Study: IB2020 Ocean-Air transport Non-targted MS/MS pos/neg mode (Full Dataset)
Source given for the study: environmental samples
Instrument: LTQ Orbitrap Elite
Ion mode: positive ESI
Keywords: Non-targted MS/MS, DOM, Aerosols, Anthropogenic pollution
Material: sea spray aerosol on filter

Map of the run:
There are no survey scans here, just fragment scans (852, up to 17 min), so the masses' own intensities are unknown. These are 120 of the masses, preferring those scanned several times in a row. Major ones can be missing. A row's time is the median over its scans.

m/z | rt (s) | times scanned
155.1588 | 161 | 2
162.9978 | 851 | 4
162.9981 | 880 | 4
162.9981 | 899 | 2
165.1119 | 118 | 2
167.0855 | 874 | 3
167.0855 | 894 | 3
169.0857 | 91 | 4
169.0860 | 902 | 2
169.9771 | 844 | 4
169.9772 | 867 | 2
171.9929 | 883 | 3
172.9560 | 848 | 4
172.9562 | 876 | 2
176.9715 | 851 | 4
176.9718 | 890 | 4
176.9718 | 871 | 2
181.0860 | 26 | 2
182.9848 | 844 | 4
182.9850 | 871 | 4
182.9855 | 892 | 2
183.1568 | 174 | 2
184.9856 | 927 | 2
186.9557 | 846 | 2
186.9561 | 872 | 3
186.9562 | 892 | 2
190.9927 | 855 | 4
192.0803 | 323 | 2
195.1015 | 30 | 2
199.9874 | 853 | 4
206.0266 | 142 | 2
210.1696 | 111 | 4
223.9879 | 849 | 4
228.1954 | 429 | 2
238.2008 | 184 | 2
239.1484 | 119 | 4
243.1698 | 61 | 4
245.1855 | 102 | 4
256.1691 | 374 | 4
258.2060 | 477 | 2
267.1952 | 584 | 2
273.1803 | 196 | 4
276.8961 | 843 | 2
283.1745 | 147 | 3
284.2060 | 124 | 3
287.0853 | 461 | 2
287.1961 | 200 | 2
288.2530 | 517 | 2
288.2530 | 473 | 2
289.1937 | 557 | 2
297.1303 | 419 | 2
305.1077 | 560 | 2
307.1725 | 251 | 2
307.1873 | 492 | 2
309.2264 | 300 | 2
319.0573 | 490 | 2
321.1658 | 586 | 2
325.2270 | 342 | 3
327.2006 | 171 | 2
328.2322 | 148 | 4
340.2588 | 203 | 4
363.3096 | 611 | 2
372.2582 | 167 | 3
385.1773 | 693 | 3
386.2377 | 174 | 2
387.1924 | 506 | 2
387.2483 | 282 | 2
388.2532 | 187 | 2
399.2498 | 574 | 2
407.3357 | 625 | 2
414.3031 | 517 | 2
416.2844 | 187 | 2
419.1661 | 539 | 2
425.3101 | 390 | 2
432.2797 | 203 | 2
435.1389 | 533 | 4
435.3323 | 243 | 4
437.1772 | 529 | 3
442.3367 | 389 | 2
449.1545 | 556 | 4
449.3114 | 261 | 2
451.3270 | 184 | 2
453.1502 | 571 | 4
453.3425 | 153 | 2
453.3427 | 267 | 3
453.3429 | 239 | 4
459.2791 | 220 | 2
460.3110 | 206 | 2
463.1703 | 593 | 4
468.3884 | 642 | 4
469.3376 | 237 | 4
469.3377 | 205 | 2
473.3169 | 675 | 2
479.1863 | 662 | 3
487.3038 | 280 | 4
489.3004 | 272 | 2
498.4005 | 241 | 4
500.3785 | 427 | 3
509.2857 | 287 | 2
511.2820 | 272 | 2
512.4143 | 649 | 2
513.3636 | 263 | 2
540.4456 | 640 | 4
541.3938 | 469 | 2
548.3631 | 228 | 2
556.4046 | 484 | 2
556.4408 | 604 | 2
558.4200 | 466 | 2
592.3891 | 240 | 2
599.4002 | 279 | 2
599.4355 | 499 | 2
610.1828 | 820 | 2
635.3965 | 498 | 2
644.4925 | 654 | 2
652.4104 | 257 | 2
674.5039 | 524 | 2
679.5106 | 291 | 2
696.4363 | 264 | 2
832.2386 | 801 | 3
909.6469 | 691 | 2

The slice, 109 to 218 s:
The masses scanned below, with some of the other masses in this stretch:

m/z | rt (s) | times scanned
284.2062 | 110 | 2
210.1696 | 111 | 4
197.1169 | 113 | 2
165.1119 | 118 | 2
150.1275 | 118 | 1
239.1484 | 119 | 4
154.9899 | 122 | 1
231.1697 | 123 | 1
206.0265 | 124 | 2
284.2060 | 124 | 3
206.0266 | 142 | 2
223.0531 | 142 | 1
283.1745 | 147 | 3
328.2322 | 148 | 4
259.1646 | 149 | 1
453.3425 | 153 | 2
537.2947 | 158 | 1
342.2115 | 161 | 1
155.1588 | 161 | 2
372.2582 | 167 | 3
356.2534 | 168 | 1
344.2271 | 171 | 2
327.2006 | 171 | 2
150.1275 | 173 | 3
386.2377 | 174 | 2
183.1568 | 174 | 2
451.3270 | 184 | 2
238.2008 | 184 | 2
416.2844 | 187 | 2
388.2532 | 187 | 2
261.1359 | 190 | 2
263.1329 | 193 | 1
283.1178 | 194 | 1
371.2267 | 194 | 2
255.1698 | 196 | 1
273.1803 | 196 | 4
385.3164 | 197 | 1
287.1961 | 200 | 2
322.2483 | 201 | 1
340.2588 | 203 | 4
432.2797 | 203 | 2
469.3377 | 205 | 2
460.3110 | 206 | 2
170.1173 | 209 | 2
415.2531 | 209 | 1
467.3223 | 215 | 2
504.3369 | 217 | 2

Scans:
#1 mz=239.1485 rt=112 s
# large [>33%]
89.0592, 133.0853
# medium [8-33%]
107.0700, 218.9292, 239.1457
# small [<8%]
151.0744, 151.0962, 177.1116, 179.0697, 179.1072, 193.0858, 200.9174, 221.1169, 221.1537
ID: Ion formula C10H23O6+; adduct and structure open. Possibly formed in the source. Confidence 1.00.
Annotated peaks:
89.0592: C4H9O2+
107.0700: C4H11O3+
133.0853: C6H13O3+
151.0744: C9H11O2+
151.0962: C6H15O4+ (loss of C4H8O2)
177.1116: C8H17O4+ (loss of C2H6O2)
239.1457: C10H23O6+ (precursor)

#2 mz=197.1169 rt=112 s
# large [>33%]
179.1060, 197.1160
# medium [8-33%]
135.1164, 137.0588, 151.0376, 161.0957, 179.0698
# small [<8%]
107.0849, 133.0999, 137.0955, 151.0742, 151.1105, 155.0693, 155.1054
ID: C11H16O3, [M+H]+: Loliolide or an isomer (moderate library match). C12(C)CC(O)CC(C)(C)C1=CC(=O)O2.
Annotated peaks:
107.0849: C8H11+ (loss of C3H6O3)
133.0999: C10H13+ (loss of CH2O2 + H2O)
135.1164: C10H15+ (loss of CH2O3)
137.0588: C8H9O2+ (loss of C3H8O)
137.0955: C9H13O+ (loss of C2H4O2)
151.0742: C9H11O2+ (loss of C2H6O)
151.1105: C10H15O+ (loss of CH2O2)
161.0957: C11H13O+ (loss of 2 H2O)
179.1060: C11H15O2+ (loss of H2O)
197.1160: C11H17O3+ (precursor)

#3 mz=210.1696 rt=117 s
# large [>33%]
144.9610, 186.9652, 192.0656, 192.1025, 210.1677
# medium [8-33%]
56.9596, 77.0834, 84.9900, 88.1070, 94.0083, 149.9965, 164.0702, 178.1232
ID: Tentative composition C9H24NO4+. This ion alone may not settle the call.

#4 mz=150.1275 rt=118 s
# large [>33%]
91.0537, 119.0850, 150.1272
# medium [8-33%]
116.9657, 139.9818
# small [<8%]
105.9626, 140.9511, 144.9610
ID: Ion formula C10H16N+; adduct and structure open. Confidence 1.00. Likely class: Benzene and substituted derivatives.
Annotated peaks:
91.0537: C7H7+ (loss of C3H9N)
119.0850: C9H11+ (loss of CH5N)
150.1272: C10H16N+ (precursor)

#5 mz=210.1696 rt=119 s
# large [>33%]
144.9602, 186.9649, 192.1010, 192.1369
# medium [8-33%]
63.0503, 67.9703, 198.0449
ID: Tentative composition C9H24NO4+. This ion alone may not settle the call.

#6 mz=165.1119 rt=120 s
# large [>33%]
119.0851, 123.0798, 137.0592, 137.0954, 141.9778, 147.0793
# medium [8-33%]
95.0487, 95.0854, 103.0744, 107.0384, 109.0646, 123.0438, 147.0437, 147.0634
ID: Ion formula C7H17O4+; adduct and structure open. A better scan would help confirm this.

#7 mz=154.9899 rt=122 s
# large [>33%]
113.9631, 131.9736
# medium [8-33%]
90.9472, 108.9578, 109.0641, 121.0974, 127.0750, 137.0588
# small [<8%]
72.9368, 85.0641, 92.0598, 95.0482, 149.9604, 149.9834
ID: Reads as iron adduct ion (FeC4H7N2O+). Confidence 0.95.

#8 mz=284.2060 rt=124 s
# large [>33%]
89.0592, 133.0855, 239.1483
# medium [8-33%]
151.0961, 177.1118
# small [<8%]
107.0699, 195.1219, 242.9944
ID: Ion C12H30NO6+, likely [M+NH4]+ of C12H26O6; structure open. Confidence 0.91.
Annotated peaks:
89.0592: C4H9O2+
107.0699: C4H11O3+
133.0855: C6H13O3+
151.0961: C6H15O4+
195.1219: C8H19O5+ (loss of C4H11NO)
239.1483: C10H23O6+ (loss of C2H7N)
Chance of each structure for C12H26O6 [M+NH4]+:
0.51 3,6,9,12,15-Pentaoxaheptadecan-1-ol, CCOCCOCCOCCOCCOCCO
0.49 other

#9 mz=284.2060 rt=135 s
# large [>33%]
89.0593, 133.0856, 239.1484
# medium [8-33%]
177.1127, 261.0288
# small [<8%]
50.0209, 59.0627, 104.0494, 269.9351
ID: Ion C12H30NO6+, likely [M+NH4]+ of C12H26O6; structure open. Confidence 0.90.
Annotated peaks:
89.0593: C4H9O2+
133.0856: C6H13O3+
239.1484: C10H23O6+ (loss of C2H7N)
Chance of each structure for C12H26O6 [M+NH4]+:
0.51 3,6,9,12,15-Pentaoxaheptadecan-1-ol, CCOCCOCCOCCOCCOCCO
0.49 other

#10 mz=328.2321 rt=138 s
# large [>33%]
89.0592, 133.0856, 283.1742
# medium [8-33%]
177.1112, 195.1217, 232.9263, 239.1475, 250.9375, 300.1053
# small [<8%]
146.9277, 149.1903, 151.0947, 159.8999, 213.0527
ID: Tentatively CCOCCOCCOCCOCCOCCOCCO (C14H30O7, [M+NH4]+). Confidence 0.60.
Annotated peaks:
89.0592: C4H9O2+
133.0856: C6H13O3+
177.1112: C8H17O4+
195.1217: C8H19O5+
239.1475: C10H23O6+ (loss of C4H11NO)
283.1742: C12H27O7+ (loss of C2H7N)
Chance of each structure for C14H30O7 [M+NH4]+:
0.60 CCOCCOCCOCCOCCOCCOCCO
0.40 other

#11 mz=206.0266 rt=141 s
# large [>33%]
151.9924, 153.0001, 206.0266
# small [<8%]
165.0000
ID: Tentative composition C10H8NO2S+. This ion alone may not settle the call. Confidence 0.77.
Annotated peaks:
151.9924: C7H4O2S+•
153.0001: C7H5O2S+ (loss of C3H3N)
206.0266: C10H8NO2S+ (precursor)

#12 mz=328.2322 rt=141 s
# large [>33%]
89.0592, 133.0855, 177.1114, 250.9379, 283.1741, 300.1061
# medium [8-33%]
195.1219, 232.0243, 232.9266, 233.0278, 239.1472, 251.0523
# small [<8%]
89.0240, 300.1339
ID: Tentatively CCOCCOCCOCCOCCOCCOCCO (C14H30O7, [M+NH4]+). Confidence 0.59. Likely class: Organooxygen compounds.
Annotated peaks:
89.0592: C4H9O2+
133.0855: C6H13O3+
177.1114: C8H17O4+
195.1219: C8H19O5+
239.1472: C10H23O6+ (loss of C4H11NO)
283.1741: C12H27O7+ (loss of C2H7N)
Chance of each structure for C14H30O7 [M+NH4]+:
0.59 CCOCCOCCOCCOCCOCCOCCO
0.41 other

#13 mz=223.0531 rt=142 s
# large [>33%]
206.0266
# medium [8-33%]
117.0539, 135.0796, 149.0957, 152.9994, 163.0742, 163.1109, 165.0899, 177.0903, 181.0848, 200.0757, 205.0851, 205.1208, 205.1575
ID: Ion C10H11N2O2S+, likely [M+H]+ of C10H10N2O2S; structure open. Confidence 0.79.
Annotated peaks:
135.0796: C9H11O+ (loss of CN2OS)
152.9994: C7H5O2S+ (loss of C3H6N2)
163.0742: C10H11O2+ (loss of N2S)
206.0266: C10H8NO2S+ (loss of NH3)

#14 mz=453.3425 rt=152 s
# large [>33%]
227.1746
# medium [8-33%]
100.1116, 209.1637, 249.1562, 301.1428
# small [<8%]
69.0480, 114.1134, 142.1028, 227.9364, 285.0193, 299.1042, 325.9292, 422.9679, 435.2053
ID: Tentative composition C24H45N4O4+. A better scan would help confirm this. Confidence 0.69.
Annotated peaks:
100.1116: C6H14N+
209.1637: C12H21N2O+
227.1746: C12H23N2O2+

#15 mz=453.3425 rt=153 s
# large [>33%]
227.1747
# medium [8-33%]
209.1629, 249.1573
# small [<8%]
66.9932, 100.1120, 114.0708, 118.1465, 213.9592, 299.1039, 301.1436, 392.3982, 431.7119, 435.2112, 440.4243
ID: Tentative composition C24H45N4O4+. A better scan would help confirm this. Confidence 0.69.
Annotated peaks:
100.1120: C6H14N+
227.1747: C12H23N2O2+

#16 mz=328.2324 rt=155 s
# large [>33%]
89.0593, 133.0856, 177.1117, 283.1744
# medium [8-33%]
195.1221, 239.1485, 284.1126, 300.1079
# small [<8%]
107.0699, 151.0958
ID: Tentatively CCOCCOCCOCCOCCOCCOCCO (C14H30O7, [M+NH4]+). Confidence 0.62.
Annotated peaks:
89.0593: C4H9O2+
107.0699: C4H11O3+
133.0856: C6H13O3+
151.0958: C6H15O4+
177.1117: C8H17O4+
195.1221: C8H19O5+
239.1485: C10H23O6+ (loss of C4H11NO)
283.1744: C12H27O7+ (loss of C2H7N)
Chance of each structure for C14H30O7 [M+NH4]+:
0.62 CCOCCOCCOCCOCCOCCOCCO
0.38 other

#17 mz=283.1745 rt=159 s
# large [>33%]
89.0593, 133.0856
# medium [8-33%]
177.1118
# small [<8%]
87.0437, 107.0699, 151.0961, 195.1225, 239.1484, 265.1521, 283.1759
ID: Putatively Hexaethylene glycol (C12H26O7, [M+H]+): OCCOCCOCCOCCOCCOCCO.
Annotated peaks:
87.0437: C4H7O2+
89.0593: C4H9O2+
133.0856: C6H13O3+
151.0961: C6H15O4+
177.1118: C8H17O4+
195.1225: C8H19O5+ (loss of C4H8O2)
239.1484: C10H23O6+ (loss of C2H4O)
283.1759: C12H27O7+ (precursor)

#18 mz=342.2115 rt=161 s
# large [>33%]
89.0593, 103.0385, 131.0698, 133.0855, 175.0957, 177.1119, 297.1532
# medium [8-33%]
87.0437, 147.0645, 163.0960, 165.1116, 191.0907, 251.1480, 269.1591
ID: Tentatively CCOC(=O)COCCOCCOCCOCCOCCO or a related isomer (C14H28O8, [M+NH4]+). Confidence 0.51.
Annotated peaks:
87.0437: C4H7O2+
89.0593: C4H9O2+
103.0385: C4H7O3+
131.0698: C6H11O3+
133.0855: C6H13O3+
147.0645: C6H11O4+
163.0960: C7H15O4+
165.1116: C7H17O4+
175.0957: C8H15O4+
177.1119: C8H17O4+
251.1480: C11H23O6+ (loss of C3H9NO2)
269.1591: C11H25O7+ (loss of C3H7NO)
297.1532: C12H25O8+ (loss of C2H7N)
Chance of each structure for C14H28O8 [M+NH4]+:
0.42 CCOC(=O)COCCOCCOCCOCCOCCO
0.58 other

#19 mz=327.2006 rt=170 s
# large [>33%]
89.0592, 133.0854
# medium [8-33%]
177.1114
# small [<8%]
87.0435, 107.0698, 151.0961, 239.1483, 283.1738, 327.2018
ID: Ion formula C14H31O8+; adduct and structure open. Confidence 1.00.
Annotated peaks:
89.0592: C4H9O2+
107.0698: C4H11O3+
133.0854: C6H13O3+
177.1114: C8H17O4+
327.2018: C14H31O8+ (precursor)

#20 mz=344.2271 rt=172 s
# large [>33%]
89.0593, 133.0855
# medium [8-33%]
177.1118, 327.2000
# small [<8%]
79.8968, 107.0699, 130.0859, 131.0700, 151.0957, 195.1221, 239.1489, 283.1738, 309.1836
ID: Best structure, with high confidence: heptaethylene glycol, OCCOCCOCCOCCOCCOCCOCCO (C14H30O8, [M+NH4]+). Confidence 0.95.
Annotated peaks:
89.0593: C4H9O2+
107.0699: C4H11O3+
133.0855: C6H13O3+
177.1118: C8H17O4+
239.1489: C10H23O6+
283.1738: C12H27O7+ (loss of C2H7NO)
327.2000: C14H31O8+ (loss of NH3)
Chance of each structure for C14H30O8 [M+NH4]+:
0.95 heptaethylene glycol, OCCOCCOCCOCCOCCOCCOCCO
0.05 other

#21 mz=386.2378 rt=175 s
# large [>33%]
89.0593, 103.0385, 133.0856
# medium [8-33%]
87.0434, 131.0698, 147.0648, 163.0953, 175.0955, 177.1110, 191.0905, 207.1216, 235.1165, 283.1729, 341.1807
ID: Ion C16H36NO9+, likely [M+NH4]+ of C16H32O9; structure open. Confidence 0.94.
Annotated peaks:
87.0434: C4H7O2+
89.0593: C4H9O2+
103.0385: C4H7O3+
131.0698: C6H11O3+
133.0856: C6H13O3+
147.0648: C6H11O4+
163.0953: C7H15O4+
175.0955: C8H15O4+
177.1110: C8H17O4+
191.0905: C8H15O5+
207.1216: C9H19O5+
Chance of each structure for C16H32O9 [M+NH4]+:
0.14 CCOC(=O)COCCOCCOCCOCCOCCOCCO
0.86 other

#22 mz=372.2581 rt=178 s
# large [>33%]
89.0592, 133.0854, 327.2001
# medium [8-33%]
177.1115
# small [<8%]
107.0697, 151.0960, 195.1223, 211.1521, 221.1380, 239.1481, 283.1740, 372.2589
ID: Ion C16H38NO8+, likely [M+NH4]+ of C16H34O8; structure open. Confidence 0.95. Likely class: Organooxygen compounds.
Annotated peaks:
89.0592: C4H9O2+
107.0697: C4H11O3+
133.0854: C6H13O3+
177.1115: C8H17O4+
239.1481: C10H23O6+
283.1740: C12H27O7+ (loss of C4H11NO)
327.2001: C14H31O8+ (loss of C2H7N)
372.2589: C16H38NO8+ (precursor)
Chance of each structure for C16H34O8 [M+NH4]+:
0.20 CCOCCOCCOCCOCCOCCOCCOCCO
0.80 other

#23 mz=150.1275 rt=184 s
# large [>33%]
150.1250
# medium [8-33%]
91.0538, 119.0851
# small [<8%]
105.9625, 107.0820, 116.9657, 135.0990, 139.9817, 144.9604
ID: Precursor loses CH5N to 119.0851, C3H9N to 91.0538. Fragments with one fitting formula: 119.0851 C9H11+, 91.0538 C7H7+. Possible markers: 91.0538 (benzyl or tropylium). No formula scored well. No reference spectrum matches.

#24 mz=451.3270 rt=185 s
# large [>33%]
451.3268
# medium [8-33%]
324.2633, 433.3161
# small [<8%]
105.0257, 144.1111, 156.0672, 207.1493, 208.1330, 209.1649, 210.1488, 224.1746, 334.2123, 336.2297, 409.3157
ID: Ion C24H43N4O4+, likely [M+H]+ of C24H42N4O4; structure open. Confidence 0.88.
Annotated peaks:
207.1493: C12H19N2O+
208.1330: C12H18NO2+
209.1649: C12H21N2O+
210.1488: C12H20NO2+
224.1746: C12H22N3O+
324.2633: C18H34N3O2+
334.2123: C18H28N3O3+
409.3157: C22H41N4O3+ (loss of C2H2O)
433.3161: C24H41N4O3+ (loss of H2O)
451.3268: C24H43N4O4+ (precursor)
Chance of each structure for C24H42N4O4 [M+H]+:
0.17 O=C1CCCCC(=O)NCCCCCCNC(=O)CCCCC(=O)NCCCCC=CN1 (in silico)
0.83 other

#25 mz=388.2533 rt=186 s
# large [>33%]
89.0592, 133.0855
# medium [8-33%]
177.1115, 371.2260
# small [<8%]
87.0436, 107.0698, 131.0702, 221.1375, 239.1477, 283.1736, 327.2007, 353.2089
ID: Best structure, with high confidence: Octaethylene glycol, OCCOCCOCCOCCOCCOCCOCCOCCO (C16H34O9, [M+NH4]+). Confidence 0.90.
Annotated peaks:
89.0592: C4H9O2+
107.0698: C4H11O3+
133.0855: C6H13O3+
177.1115: C8H17O4+
371.2260: C16H35O9+ (loss of NH3)
Chance of each structure for C16H34O9 [M+NH4]+:
0.90 Octaethylene glycol, OCCOCCOCCOCCOCCOCCOCCOCCO
0.10 other

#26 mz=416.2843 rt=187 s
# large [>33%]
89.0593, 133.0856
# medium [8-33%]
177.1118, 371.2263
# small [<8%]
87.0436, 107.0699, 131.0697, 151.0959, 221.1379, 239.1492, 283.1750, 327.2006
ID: Ion C18H42NO9+, likely [M+NH4]+ of C18H38O9; structure open. Confidence 0.84.
Annotated peaks:
89.0593: C4H9O2+
107.0699: C4H11O3+
133.0856: C6H13O3+
177.1118: C8H17O4+
283.1750: C12H27O7+
327.2006: C14H31O8+ (loss of C4H11NO)
371.2263: C16H35O9+ (loss of C2H7N)
Chance of each structure for C18H38O9 [M+NH4]+:
0.41 3,6,9,12,15,18,21,24-octaoxahexacosan-1-ol, CCOCCOCCOCCOCCOCCOCCOCCOCCO
0.59 other

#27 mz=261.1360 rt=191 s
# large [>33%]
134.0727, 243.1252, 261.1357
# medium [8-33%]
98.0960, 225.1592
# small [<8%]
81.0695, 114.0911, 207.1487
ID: Tentative composition C12H22ClN2O2+. Confidence 0.68.
Annotated peaks:
98.0960: C6H12N+
134.0727: C6H13ClN+
207.1487: C12H19N2O+
225.1592: C12H21N2O2+ (loss of HCl)
243.1252: C12H20ClN2O+ (loss of H2O)
261.1357: C12H22ClN2O2+ (precursor)

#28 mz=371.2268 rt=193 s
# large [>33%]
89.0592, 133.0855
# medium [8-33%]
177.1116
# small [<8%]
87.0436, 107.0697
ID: Tentatively Octaethylene glycol, OCCOCCOCCOCCOCCOCCOCCOCCO (C16H34O9, [M+H]+). Confidence 0.57. Likely class: Organooxygen compounds.
Annotated peaks:
87.0436: C4H7O2+
89.0592: C4H9O2+
107.0697: C4H11O3+
133.0855: C6H13O3+
177.1116: C8H17O4+
Chance of each structure for C16H34O9 [M+H]+:
0.57 Octaethylene glycol, OCCOCCOCCOCCOCCOCCOCCOCCO
0.43 other

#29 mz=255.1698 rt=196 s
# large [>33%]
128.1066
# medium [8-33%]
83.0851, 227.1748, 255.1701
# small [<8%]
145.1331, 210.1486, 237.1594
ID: Ion formula C13H23N2O3+; adduct and structure open. Confidence 0.99.
Annotated peaks:
83.0851: C6H11+
128.1066: C7H14NO+
227.1748: C12H23N2O2+ (loss of CO)
255.1701: C13H23N2O3+ (precursor)

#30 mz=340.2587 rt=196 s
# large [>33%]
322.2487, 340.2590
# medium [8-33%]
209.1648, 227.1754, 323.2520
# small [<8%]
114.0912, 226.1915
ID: Ion formula C18H34N3O3+; adduct and structure open. Confidence 1.00.
Annotated peaks:
209.1648: C12H21N2O+
227.1754: C12H23N2O2+
322.2487: C18H32N3O2+ (loss of H2O)
340.2590: C18H34N3O3+ (precursor)

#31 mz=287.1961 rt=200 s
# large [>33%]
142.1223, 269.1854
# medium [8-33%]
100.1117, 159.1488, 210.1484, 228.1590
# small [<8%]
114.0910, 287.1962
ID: Ion C14H27N2O4+, likely [M+H]+ of C14H26N2O4; structure open. Confidence 0.96. Likely class: Fatty Acyls.
Annotated peaks:
100.1117: C6H14N+
142.1223: C8H16NO+
159.1488: C8H19N2O+
210.1484: C12H20NO2+ (loss of C2H7NO2)
228.1590: C12H22NO3+ (loss of C2H5NO)
269.1854: C14H25N2O3+ (loss of H2O)
287.1962: C14H27N2O4+ (precursor)
Chance of each structure for C14H26N2O4 [M+H]+:
0.17 CC(=O)NCCCCCCNC(=O)CCCCC(=O)O (in silico)
0.83 other

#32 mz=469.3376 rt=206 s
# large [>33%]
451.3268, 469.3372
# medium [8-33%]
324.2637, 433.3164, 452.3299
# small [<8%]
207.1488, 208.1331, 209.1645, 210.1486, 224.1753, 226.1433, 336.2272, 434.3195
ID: Ion C24H45N4O5+, likely [M+H]+ of C24H44N4O5; structure open. Confidence 0.97. Likely class: Lactams.
Annotated peaks:
207.1488: C12H19N2O+
226.1433: C12H20NO3+
324.2637: C18H34N3O2+
433.3164: C24H41N4O3+ (loss of 2 H2O)
451.3268: C24H43N4O4+ (loss of H2O)
469.3372: C24H45N4O5+ (precursor)

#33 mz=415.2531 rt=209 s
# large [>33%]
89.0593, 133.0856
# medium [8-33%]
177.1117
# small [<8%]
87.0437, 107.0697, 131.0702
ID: [M+H]+ of C18H38O10. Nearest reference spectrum Nonaethylene glycol, OCCOCCOCCOCCOCCOCCOCCOCCOCCO; the fit is partial, so an isomer is as likely.
Annotated peaks:
87.0437: C4H7O2+
89.0593: C4H9O2+
107.0697: C4H11O3+
131.0702: C6H11O3+
133.0856: C6H13O3+
177.1117: C8H17O4+

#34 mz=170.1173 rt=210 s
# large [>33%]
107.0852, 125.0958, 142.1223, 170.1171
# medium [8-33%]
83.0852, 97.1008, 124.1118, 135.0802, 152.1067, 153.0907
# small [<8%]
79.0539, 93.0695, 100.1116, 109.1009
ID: Ion formula C9H16NO2+; adduct and structure open. Confidence 1.00.
Annotated peaks:
79.0539: C6H7+ (loss of C3H9NO2)
83.0852: C6H11+ (loss of C3H5NO2)
93.0695: C7H9+ (loss of C2H7NO2)
97.1008: C7H13+ (loss of C2H3NO2)
100.1116: C6H14N+ (loss of C3H2O2)
107.0852: C8H11+ (loss of CH5NO2)
109.1009: C8H13+ (loss of CH3NO2)
124.1118: C8H14N+ (loss of CH2O2)
125.0958: C8H13O+ (loss of CH3NO)
135.0802: C9H11O+ (loss of H2O + NH3)
142.1223: C8H16NO+ (loss of CO)
152.1067: C9H14NO+ (loss of H2O)
153.0907: C9H13O2+ (loss of NH3)
170.1171: C9H16NO2+ (precursor)

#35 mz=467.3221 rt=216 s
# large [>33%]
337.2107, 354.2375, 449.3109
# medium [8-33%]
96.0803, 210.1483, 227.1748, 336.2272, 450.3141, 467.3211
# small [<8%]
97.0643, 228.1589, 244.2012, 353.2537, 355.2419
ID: Ion C24H43N4O5+, likely [M+H]+ of C24H42N4O5; structure open. Confidence 0.87. Likely class: Lactams.
Annotated peaks:
96.0803: C6H10N+
97.0643: C6H9O+
210.1483: C12H20NO2+
227.1748: C12H23N2O2+
228.1589: C12H22NO3+
244.2012: C12H26N3O2+
336.2272: C18H30N3O3+
337.2107: C18H29N2O4+
353.2537: C18H33N4O3+
354.2375: C18H32N3O4+
449.3109: C24H41N4O4+ (loss of H2O)
467.3211: C24H43N4O5+ (precursor)

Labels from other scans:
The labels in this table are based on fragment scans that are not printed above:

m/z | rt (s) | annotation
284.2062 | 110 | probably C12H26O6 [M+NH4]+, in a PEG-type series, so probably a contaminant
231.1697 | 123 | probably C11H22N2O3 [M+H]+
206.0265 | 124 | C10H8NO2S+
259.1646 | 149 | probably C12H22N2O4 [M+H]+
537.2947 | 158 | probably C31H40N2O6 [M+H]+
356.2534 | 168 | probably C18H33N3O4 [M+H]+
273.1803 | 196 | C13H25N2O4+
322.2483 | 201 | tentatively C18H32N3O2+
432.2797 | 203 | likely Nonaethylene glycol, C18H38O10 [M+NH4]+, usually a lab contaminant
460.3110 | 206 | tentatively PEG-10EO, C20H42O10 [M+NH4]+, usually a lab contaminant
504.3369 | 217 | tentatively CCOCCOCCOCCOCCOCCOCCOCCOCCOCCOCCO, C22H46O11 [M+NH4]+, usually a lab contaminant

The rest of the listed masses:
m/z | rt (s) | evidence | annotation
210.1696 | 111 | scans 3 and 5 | tentatively C9H24NO4+
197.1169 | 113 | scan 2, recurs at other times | tentatively Loliolide or an isomer, C11H16O3 [M+H]+ (perhaps background, or a peak's tail)
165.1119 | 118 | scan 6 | probably C7H17O4+
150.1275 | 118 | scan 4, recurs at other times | C10H16N+ (perhaps background, or a peak's tail)
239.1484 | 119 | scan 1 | C10H23O6+, in a PEG-type series, so probably a contaminant
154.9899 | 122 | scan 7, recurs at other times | probably an iron adduct ion (perhaps background, or a peak's tail)
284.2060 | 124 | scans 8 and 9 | probably C12H26O6 [M+NH4]+, in a PEG-type series, so probably a contaminant
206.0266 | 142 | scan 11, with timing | probably [M+H-NH3]+ of the molecule that gives 223.0531 (C10H10N2O2S)
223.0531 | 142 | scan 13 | probably C10H10N2O2S [M+H]+
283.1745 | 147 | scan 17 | putatively Hexaethylene glycol, C12H26O7 [M+H]+, usually a lab contaminant
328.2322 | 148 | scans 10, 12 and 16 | tentatively CCOCCOCCOCCOCCOCCOCCO, C14H30O7 [M+NH4]+, usually a lab contaminant
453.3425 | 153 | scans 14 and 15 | tentatively C24H45N4O4+
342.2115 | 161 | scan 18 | tentatively CCOC(=O)COCCOCCOCCOCCOCCO or an isomer, C14H28O8 [M+NH4]+, usually a lab contaminant
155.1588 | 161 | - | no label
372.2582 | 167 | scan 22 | probably C16H34O8 [M+NH4]+, in a PEG-type series, so probably a contaminant
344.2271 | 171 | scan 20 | heptaethylene glycol, C14H30O8 [M+NH4]+, usually a lab contaminant
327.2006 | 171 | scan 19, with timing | probably [M+H]+ of the molecule that gives 344.2271 (heptaethylene glycol), usually a lab contaminant
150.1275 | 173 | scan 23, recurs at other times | no label (perhaps background, or a peak's tail)
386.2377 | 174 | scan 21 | probably C16H32O9 [M+NH4]+
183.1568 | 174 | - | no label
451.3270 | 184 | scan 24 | probably C24H42N4O4 [M+H]+
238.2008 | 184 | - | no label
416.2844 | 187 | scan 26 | probably C18H38O9 [M+NH4]+, in a PEG-type series, so probably a contaminant
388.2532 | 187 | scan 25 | Octaethylene glycol, C16H34O9 [M+NH4]+, usually a lab contaminant
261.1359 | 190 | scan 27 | tentatively C12H22ClN2O2+
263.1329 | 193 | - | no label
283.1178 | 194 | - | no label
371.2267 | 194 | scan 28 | tentatively Octaethylene glycol, C16H34O9 [M+H]+, usually a lab contaminant
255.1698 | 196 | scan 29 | C13H23N2O3+
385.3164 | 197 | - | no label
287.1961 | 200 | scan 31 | probably C14H26N2O4 [M+H]+
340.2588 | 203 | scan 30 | C18H34N3O3+
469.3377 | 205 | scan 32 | probably C24H44N4O5 [M+H]+
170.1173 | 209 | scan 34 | C9H16NO2+
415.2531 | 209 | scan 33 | tentatively Nonaethylene glycol or an isomer, C18H38O10 [M+H]+, usually a lab contaminant
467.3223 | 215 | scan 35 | probably C24H42N4O5 [M+H]+

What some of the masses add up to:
- At 142 s, 2 masses probably come from one molecule, C10H10N2O2S: 223.0531 [M+H]+ and 206.0266 [M+H-NH3]+.
- At 171 s, 2 masses probably come from one molecule, heptaethylene glycol (C14H30O8), usually a lab contaminant: 344.2271 [M+NH4]+ and 327.2006 [M+H]+.